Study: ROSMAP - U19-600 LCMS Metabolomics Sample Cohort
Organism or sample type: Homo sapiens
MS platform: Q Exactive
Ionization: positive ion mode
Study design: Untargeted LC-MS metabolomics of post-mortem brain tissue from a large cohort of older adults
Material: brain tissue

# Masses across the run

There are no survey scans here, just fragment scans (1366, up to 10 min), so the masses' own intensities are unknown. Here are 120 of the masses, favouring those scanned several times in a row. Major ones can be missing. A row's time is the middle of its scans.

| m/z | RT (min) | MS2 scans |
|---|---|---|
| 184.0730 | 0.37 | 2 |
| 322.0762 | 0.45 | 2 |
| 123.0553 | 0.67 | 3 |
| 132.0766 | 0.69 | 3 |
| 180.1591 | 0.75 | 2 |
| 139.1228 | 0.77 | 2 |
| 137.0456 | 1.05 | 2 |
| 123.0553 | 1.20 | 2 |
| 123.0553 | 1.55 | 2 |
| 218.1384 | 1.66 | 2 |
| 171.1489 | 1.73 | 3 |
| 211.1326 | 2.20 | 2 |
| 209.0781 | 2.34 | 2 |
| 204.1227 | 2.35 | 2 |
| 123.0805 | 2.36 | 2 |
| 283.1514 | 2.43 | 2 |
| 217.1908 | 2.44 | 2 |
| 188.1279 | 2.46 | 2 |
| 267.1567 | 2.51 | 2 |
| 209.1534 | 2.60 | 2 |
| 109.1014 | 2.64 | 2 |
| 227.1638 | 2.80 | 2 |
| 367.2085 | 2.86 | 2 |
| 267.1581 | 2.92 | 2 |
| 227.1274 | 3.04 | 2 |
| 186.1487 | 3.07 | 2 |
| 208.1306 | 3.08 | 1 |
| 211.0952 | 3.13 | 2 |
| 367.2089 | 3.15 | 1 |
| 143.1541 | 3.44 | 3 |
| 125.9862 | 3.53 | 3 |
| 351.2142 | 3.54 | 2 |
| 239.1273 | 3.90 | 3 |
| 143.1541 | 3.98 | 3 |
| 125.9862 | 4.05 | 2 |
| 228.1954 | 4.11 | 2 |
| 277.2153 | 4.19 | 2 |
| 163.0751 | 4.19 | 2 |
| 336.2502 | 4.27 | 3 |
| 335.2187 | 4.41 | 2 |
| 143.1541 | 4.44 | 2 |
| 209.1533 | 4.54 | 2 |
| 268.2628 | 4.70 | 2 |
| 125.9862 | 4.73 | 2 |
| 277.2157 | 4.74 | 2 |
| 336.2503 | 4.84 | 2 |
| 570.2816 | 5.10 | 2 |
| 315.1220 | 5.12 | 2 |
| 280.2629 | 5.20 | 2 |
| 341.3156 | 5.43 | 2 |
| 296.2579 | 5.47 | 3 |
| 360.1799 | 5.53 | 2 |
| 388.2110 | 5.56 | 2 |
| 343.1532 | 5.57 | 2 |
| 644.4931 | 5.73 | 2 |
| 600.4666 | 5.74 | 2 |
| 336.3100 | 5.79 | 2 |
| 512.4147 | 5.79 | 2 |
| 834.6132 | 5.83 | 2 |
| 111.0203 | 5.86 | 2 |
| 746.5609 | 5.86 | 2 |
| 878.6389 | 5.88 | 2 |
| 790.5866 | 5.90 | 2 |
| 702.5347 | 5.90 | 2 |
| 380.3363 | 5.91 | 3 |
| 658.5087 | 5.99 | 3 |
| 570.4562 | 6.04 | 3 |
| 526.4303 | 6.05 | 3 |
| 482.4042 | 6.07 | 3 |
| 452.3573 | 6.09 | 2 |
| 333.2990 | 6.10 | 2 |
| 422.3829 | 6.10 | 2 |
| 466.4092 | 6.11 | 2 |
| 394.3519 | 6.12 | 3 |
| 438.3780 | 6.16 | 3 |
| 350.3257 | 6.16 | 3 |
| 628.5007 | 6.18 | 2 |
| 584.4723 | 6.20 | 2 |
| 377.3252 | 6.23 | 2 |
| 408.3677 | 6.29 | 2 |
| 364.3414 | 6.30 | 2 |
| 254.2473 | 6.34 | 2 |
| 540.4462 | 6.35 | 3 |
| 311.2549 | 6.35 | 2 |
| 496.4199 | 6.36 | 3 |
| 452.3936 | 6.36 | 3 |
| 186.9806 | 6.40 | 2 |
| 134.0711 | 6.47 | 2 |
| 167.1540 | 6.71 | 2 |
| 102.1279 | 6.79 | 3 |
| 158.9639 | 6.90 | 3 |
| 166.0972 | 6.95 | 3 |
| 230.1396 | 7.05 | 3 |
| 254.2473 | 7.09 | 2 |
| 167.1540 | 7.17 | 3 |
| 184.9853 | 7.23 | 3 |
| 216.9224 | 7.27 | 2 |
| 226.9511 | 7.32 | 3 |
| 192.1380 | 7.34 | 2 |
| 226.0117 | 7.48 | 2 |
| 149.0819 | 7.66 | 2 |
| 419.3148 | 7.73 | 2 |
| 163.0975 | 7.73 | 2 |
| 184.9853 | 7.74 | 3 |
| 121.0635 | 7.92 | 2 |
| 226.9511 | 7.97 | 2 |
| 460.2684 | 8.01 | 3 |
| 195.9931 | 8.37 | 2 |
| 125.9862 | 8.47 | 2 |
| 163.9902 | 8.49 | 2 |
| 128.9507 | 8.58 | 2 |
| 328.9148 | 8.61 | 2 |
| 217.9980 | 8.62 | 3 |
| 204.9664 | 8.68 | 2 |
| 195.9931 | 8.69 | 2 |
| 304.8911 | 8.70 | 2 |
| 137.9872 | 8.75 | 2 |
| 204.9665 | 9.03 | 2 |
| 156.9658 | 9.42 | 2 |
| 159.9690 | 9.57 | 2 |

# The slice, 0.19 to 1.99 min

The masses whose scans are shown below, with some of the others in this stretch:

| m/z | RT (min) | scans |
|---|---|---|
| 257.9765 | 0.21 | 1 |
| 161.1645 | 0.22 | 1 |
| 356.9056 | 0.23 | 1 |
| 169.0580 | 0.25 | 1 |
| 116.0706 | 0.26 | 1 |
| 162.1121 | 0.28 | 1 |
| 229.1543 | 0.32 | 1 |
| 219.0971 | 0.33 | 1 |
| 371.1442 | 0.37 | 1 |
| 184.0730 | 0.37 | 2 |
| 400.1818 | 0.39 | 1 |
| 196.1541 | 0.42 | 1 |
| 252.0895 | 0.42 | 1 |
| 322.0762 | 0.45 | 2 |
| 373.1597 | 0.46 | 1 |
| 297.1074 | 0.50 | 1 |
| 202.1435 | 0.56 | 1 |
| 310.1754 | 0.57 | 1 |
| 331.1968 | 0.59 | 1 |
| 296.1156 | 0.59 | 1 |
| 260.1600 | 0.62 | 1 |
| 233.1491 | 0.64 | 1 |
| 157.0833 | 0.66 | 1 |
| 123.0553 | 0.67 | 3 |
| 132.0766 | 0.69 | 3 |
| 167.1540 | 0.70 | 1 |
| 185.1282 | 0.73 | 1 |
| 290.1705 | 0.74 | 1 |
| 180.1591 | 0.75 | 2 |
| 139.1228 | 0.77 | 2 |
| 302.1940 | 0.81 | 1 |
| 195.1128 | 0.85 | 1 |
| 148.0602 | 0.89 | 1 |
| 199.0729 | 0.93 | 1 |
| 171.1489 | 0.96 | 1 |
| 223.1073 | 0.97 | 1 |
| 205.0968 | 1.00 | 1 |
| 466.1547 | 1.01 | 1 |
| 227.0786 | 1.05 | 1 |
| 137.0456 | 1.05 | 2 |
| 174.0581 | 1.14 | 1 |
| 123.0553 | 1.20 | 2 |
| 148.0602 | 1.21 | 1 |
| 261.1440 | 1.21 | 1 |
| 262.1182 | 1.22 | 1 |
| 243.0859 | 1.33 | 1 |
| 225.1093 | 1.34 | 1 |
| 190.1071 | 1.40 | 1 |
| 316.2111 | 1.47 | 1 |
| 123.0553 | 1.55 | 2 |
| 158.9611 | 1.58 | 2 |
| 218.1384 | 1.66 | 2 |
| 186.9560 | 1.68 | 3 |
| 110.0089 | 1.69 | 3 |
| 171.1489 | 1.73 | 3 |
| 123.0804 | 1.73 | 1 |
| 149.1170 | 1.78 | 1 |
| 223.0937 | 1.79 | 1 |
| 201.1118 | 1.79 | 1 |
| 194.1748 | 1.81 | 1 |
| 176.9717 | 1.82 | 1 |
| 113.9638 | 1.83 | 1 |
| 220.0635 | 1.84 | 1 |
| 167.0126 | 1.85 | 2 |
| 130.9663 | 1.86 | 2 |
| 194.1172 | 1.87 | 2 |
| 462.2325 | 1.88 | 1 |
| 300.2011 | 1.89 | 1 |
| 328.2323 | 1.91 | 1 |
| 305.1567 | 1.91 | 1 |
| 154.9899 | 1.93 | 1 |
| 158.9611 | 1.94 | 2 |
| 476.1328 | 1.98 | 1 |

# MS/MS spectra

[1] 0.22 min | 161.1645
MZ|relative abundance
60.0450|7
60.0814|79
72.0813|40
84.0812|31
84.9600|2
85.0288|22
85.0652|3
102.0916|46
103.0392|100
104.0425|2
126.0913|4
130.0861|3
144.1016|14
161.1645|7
Ion formula C8H21N2O+; adduct and structure open. Estimated probability 0.91.
Structure candidates for C8H21N2O [M]+, most likely first: 7% C[N+](C)(C)CC(O)CCCN (in silico); 5% C[N+](C)(C)CCCC(N)CO (in silico); 88% not listed
Fragment ions: 60.0450: C2H6NO+ loss of C6H15N; 60.0814: C3H10N+ loss of C5H11NO; 72.0813: C4H10N+ loss of C4H11NO; 84.0812: C5H10N+; 102.0916: C5H12NO+ loss of C3H9N; 161.1645: precursor

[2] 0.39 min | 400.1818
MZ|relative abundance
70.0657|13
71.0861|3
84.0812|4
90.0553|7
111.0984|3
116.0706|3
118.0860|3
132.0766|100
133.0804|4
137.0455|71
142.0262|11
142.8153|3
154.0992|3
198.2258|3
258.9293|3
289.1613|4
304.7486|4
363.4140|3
Candidate ion formulas, none certain: C16H26N5O7+, score 0.11. Fragments with one fitting formula: 137.0455 C5H5N4O+, 90.0553 C3H8NO2+.

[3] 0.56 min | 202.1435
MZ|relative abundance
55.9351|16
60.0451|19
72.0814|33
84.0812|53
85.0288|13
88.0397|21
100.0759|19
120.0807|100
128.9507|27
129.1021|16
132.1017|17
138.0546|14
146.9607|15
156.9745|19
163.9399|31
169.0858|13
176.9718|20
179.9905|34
C10H20NO3+; most likely C10H19NO3 as [M+H]+. No structure assigned. Estimated probability 0.73.
Fragment ions: 60.0451: C2H6NO+ loss of C8H14O2; 72.0814: C4H10N+ loss of C6H10O3; 84.0812: C5H10N+ loss of C5H10O3; 85.0288: C4H5O2+ loss of C6H15NO; 88.0397: C3H6NO2+ loss of C7H14O; 100.0759: C5H10NO+ loss of C5H10O2; 120.0807: C8H10N+; 132.1017: C6H14NO2+ loss of C4H6O

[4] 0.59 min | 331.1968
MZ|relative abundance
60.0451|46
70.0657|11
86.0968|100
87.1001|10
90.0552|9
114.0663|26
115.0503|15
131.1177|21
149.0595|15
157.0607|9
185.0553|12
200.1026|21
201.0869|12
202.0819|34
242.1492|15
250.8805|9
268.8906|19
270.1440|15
C14H27N4O5+; most likely C14H26N4O5 as [M+H]+. No structure assigned. Estimated probability 0.81.
Fragment ions: 60.0451: C2H6NO+; 70.0657: C4H8N+; 86.0968: C5H12N+; 90.0552: C3H8NO2+; 114.0663: C4H8N3O+; 115.0503: C4H7N2O2+; 131.1177: C6H15N2O+; 149.0595: C9H9O2+; 157.0607: C6H9N2O3+ loss of C8H18N2O2; 185.0553: C7H9N2O4+ loss of C7H18N2O; 200.1026: C8H14N3O3+ loss of C6H13NO2; 201.0869: C8H13N2O4+ loss of C6H14N2O; 202.0819: C7H12N3O4+ loss of C7H15NO; 242.1492: C11H20N3O3+ loss of C3H7NO2

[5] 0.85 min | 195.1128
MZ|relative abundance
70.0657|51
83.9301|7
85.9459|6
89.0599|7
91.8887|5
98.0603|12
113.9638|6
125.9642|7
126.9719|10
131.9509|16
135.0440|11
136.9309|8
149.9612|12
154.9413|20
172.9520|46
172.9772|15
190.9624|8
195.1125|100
C10H15N2O2+; most likely C10H14N2O2 as [M+H]+. No structure assigned.

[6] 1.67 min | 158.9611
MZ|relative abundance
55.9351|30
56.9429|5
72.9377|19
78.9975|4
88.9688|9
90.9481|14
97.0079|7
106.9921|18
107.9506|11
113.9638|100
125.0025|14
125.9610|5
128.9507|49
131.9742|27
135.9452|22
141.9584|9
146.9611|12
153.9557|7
Reads as inorganic or metal-containing ion. Estimated probability 0.80.

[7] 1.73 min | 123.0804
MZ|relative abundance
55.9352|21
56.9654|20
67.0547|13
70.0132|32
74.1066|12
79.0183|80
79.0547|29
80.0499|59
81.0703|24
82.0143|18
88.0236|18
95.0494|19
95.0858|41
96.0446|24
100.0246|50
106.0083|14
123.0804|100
C8H11O+; most likely C8H10O as [M+H]+. No structure assigned.

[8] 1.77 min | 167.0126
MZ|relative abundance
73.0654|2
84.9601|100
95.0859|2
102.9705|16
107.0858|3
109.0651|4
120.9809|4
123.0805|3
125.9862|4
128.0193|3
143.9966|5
Reads as inorganic or metal-containing ion. Estimated probability 0.80.

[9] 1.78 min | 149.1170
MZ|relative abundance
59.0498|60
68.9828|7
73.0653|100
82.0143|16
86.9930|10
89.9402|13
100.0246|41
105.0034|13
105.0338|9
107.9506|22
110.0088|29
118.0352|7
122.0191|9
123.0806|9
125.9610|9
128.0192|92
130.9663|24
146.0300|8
C7H17O3+; most likely C7H16O3 as [M+H]+. No structure assigned. Much of the strong signal is not assigned to this ion.

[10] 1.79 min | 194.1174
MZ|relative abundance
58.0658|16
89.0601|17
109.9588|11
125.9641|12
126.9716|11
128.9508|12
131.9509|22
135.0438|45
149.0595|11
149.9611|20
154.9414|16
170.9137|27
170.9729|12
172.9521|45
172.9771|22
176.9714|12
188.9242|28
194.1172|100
Ion formula C11H16NO2+; adduct and structure open. This scan alone may not settle the call. Much of the strong signal is not assigned to this ion.

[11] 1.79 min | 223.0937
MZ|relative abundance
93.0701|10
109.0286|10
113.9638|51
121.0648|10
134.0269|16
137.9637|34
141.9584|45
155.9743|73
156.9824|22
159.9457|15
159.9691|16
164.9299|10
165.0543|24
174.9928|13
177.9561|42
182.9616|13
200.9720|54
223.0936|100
Ion formula C10H16NaO4+; adduct and structure open. This ion alone may not settle the call. Much of the strong signal is not assigned to this ion.

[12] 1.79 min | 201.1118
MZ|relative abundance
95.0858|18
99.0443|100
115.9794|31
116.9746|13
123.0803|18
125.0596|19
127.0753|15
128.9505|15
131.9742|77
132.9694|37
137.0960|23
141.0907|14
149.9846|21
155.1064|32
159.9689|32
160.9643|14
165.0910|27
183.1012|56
C10H17O4+; most likely C10H16O4 as [M+H]+. No structure assigned. This scan alone may not settle the call. Estimated probability 0.89.
Structure candidates for C10H16O4 [M+H]+, most likely first: 25% 6,9-dioxo-decanoic acid, CC(=O)CCC(=O)CCCCC(=O)O; 3% 4-acetyl-4-hydroxyoctane-2,7-dione, CC(=O)CCC(O)(CC(C)=O)C(C)=O; 72% not listed
Fragment ions: 95.0858: C7H11+ loss of C3H6O4; 99.0443: C5H7O2+ loss of C5H10O2; 123.0803: C8H11O+ loss of C2H6O3; 125.0596: C7H9O2+ loss of C3H8O2; 127.0753: C7H11O2+ loss of C3H6O2; 137.0960: C9H13O+ loss of CH2O2 + H2O; 141.0907: C8H13O2+ loss of C2H4O2; 155.1064: C9H15O2+ loss of CH2O2; 165.0910: C10H13O2+ loss of 2 H2O; 183.1012: C10H15O3+ loss of H2O

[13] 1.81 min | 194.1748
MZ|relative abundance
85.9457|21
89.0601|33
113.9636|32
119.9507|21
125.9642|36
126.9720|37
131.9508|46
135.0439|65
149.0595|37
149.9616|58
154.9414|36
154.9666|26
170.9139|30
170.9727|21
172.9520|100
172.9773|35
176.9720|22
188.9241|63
Reads as inorganic or metal-containing ion. Estimated probability 0.80.

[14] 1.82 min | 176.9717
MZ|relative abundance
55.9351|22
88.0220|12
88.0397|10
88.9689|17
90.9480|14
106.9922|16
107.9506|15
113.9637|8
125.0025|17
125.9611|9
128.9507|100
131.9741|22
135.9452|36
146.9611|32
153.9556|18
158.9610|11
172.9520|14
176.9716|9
Reads as inorganic or metal-containing ion. Estimated probability 0.80.

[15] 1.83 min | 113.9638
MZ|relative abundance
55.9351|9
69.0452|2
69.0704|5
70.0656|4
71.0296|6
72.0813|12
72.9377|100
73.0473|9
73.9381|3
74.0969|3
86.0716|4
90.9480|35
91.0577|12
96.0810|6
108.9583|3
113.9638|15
Likely iron adduct ion: FeC2H4NO+. Estimated probability 0.97.

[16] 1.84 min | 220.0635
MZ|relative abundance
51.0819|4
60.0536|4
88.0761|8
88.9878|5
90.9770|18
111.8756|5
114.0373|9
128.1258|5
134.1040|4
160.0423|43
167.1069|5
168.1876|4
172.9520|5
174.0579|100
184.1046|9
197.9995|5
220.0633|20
C8H14NO4S+; most likely C8H13NO4S as [M+H]+. No structure assigned. This scan alone may not settle the call. Estimated probability 0.90.
Fragment ions: 88.0761: C4H10NO+ loss of C4H4O3S; 88.9878: C2HO4+ loss of C6H13NS; 114.0373: C5H8NS+ loss of C3H6O4; 160.0423: C6H10NO2S+ loss of C2H4O2; 174.0579: C7H12NO2S+ loss of CH2O2; 220.0633: precursor

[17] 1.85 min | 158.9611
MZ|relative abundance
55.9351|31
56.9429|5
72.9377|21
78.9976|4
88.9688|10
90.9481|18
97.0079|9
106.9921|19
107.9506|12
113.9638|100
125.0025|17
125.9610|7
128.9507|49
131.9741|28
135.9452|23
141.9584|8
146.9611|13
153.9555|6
Reads as inorganic or metal-containing ion. Estimated probability 0.80.

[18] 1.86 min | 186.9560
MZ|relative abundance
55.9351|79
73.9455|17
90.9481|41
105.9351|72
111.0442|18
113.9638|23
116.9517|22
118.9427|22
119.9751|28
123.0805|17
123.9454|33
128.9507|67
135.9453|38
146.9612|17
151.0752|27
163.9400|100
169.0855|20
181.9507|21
Reads as inorganic or metal-containing ion. Estimated probability 0.80.

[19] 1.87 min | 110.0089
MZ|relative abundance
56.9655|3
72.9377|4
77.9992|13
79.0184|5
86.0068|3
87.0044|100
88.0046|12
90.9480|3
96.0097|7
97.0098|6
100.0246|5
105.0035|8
Likely magnesium adduct ion: MgC3H4NO2+. Estimated probability 0.94.

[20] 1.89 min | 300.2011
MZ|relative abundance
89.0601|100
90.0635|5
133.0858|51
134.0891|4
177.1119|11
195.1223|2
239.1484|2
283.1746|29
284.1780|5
Hexaethylene glycol, OCCOCCOCCOCCOCCOCCO; C12H26O7, [M+NH4]+. No standard was run. Estimated probability 0.94.
Structure candidates for C12H26O7 [M+NH4]+, most likely first: 94% Hexaethylene glycol, OCCOCCOCCOCCOCCOCCO; 6% not listed
Fragment ions: 89.0601: C4H9O2+; 133.0858: C6H13O3+; 283.1746: C12H27O7+ loss of NH3

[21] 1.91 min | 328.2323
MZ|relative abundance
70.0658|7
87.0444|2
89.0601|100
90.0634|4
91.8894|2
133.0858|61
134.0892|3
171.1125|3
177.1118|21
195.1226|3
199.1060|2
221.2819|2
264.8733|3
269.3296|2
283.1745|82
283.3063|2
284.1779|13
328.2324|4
Tentatively CCOCCOCCOCCOCCOCCOCCO (C14H30O7, [M+NH4]+). Estimated probability 0.61. Likely class: Organooxygen compounds.
Structure candidates for C14H30O7 [M+NH4]+, most likely first: 61% CCOCCOCCOCCOCCOCCOCCO; 39% not listed
Fragment ions: 89.0601: C4H9O2+; 133.0858: C6H13O3+; 177.1118: C8H17O4+; 283.1745: C12H27O7+ loss of C2H7N; 328.2324: precursor

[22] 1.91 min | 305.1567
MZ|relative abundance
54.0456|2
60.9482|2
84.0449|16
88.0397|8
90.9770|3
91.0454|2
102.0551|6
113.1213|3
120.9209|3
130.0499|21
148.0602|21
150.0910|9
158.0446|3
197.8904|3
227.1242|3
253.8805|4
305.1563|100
Appears at about the same time as scan 20, and the two masses fit one molecule, C12H26O7, as [M+NH4]+ there and [M+Na]+ here. From this scan alone: Ion formula probably C17H22NO4+. The selected precursor is its M+1 isotope peak. Estimated probability 0.80.

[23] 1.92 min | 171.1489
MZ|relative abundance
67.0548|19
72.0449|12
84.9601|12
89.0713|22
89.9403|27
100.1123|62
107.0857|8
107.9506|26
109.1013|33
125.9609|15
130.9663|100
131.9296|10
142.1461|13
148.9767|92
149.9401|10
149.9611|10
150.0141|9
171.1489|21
C9H19N2O+; most likely C9H18N2O as [M+H]+. No structure assigned. Much of the strong signal is not assigned to this ion.

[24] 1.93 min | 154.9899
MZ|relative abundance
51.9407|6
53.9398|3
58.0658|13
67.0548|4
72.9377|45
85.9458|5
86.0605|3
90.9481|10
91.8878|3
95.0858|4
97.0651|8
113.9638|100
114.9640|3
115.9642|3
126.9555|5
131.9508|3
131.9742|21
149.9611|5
Reads as inorganic or metal-containing ion. Estimated probability 0.80.

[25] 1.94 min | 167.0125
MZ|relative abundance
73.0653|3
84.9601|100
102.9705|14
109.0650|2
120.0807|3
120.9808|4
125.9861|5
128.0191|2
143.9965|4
Reads as inorganic or metal-containing ion. Estimated probability 0.80.

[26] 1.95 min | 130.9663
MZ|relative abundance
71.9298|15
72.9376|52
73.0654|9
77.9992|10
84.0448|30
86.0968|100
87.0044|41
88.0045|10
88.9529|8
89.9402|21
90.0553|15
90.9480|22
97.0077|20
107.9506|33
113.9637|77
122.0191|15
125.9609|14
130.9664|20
Likely iron adduct ion: FeC2H5NO2+. Estimated probability 0.97.

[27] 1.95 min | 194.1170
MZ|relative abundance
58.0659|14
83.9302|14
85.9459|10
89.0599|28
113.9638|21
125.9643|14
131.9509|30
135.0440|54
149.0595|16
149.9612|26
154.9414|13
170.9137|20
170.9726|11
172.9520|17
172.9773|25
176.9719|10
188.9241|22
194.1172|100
Ion formula probably C11H16NO2+.

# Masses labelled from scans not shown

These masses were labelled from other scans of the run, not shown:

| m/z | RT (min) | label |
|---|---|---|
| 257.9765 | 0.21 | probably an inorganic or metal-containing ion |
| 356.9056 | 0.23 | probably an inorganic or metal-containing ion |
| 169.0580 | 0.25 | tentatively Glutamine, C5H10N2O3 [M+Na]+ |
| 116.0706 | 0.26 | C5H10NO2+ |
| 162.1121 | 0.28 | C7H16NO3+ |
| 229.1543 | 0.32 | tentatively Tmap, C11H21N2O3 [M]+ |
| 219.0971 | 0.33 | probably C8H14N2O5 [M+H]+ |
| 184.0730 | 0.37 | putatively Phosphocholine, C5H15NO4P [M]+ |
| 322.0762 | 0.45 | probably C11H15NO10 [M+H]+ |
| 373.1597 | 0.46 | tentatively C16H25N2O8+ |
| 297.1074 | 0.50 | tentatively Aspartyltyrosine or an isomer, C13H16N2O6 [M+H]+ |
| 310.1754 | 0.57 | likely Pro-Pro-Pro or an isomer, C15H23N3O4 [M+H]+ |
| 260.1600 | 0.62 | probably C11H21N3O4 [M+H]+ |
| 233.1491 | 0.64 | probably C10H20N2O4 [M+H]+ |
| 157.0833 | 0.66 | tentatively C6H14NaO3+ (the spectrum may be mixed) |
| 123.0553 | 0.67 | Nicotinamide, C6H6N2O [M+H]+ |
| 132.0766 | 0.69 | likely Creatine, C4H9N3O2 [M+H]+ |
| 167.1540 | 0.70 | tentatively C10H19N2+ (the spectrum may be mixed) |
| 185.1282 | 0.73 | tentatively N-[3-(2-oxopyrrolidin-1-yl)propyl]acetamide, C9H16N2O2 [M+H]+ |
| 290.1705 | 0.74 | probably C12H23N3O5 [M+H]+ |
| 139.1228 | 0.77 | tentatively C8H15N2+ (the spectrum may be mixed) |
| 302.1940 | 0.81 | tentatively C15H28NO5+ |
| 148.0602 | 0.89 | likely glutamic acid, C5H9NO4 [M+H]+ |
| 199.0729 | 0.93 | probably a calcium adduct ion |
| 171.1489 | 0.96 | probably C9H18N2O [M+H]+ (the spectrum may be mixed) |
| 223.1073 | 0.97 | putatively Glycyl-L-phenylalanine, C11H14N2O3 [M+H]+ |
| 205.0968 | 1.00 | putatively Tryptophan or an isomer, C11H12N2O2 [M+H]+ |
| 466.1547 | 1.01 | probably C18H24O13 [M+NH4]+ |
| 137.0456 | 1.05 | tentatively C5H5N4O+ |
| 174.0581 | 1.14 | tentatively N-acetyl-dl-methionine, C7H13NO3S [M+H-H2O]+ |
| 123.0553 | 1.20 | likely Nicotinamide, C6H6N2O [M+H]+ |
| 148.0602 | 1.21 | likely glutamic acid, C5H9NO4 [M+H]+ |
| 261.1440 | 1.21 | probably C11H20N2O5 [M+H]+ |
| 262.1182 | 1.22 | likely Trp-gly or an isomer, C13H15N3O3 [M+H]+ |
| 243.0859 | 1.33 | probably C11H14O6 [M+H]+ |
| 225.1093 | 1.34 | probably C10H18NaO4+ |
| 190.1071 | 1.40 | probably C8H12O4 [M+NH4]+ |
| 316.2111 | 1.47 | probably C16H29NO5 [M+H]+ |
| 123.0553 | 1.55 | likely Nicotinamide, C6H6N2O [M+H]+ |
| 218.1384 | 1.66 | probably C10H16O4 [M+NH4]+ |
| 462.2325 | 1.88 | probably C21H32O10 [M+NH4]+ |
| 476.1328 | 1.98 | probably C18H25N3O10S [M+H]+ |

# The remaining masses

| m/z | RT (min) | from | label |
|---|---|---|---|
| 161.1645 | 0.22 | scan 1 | C8H21N2O+ |
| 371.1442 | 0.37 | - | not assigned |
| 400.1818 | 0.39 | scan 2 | not assigned |
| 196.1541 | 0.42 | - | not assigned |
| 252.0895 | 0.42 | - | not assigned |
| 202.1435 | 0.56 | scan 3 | probably C10H19NO3 [M+H]+ |
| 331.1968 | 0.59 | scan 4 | probably C14H26N4O5 [M+H]+ |
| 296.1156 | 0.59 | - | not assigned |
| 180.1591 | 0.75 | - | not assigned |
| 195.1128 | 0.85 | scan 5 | probably C10H14N2O2 [M+H]+ |
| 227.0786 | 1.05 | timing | probably [M+Na]+ of the molecule that gives 205.0968 (putatively Tryptophan or an isomer) |
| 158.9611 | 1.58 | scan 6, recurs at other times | probably an inorganic or metal-containing ion (perhaps background, or a peak's tail) |
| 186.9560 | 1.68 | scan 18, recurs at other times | probably an inorganic or metal-containing ion (perhaps background, or a peak's tail) |
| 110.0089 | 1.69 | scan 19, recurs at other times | probably a magnesium adduct ion (perhaps background, or a peak's tail) |
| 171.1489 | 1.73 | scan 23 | probably C9H18N2O [M+H]+ (the spectrum may be mixed) |
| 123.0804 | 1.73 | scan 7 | probably C8H10O [M+H]+ |
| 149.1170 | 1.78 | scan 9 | probably C7H16O3 [M+H]+ (the spectrum may be mixed) |
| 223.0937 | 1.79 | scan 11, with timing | probably [M+Na]+ of the molecule that gives 201.1118 (C10H16O4) |
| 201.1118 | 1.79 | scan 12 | probably C10H16O4 [M+H]+ |
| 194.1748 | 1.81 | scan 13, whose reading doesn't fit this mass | not assigned |
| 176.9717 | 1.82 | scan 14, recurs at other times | probably an inorganic or metal-containing ion (perhaps background, or a peak's tail) |
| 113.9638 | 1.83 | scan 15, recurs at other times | probably an iron adduct ion (perhaps background, or a peak's tail) |
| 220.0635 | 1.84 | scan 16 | probably C8H13NO4S [M+H]+ |
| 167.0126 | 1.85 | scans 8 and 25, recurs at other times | probably an inorganic or metal-containing ion (perhaps background, or a peak's tail) |
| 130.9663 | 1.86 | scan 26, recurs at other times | probably an iron adduct ion (perhaps background, or a peak's tail) |
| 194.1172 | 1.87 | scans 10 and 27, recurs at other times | probably C11H16NO2+ (the spectrum may be mixed) (perhaps background, or a peak's tail) |
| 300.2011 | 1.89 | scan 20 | Hexaethylene glycol, C12H26O7 [M+NH4]+, usually a lab contaminant |
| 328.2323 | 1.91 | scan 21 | tentatively CCOCCOCCOCCOCCOCCOCCO, C14H30O7 [M+NH4]+, usually a lab contaminant |
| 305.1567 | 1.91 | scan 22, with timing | probably [M+Na]+ of the molecule that gives 300.2011 (Hexaethylene glycol), usually a lab contaminant |
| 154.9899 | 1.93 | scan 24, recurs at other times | probably an inorganic or metal-containing ion (perhaps background, or a peak's tail) |
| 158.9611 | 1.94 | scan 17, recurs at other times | probably an inorganic or metal-containing ion (perhaps background, or a peak's tail) |

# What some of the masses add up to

- At 1.00 min, 2 masses probably come from one molecule, putatively Tryptophan or an isomer (C11H12N2O2): 205.0968 [M+H]+ and 227.0786 [M+Na]+.
- At 1.79 min, 2 masses probably come from one molecule, C10H16O4: 201.1118 [M+H]+ and 223.0937 [M+Na]+.
- At 1.89 min, 2 masses probably come from one molecule, Hexaethylene glycol (C12H26O7), usually a lab contaminant: 300.2011 [M+NH4]+ and 305.1567 [M+Na]+.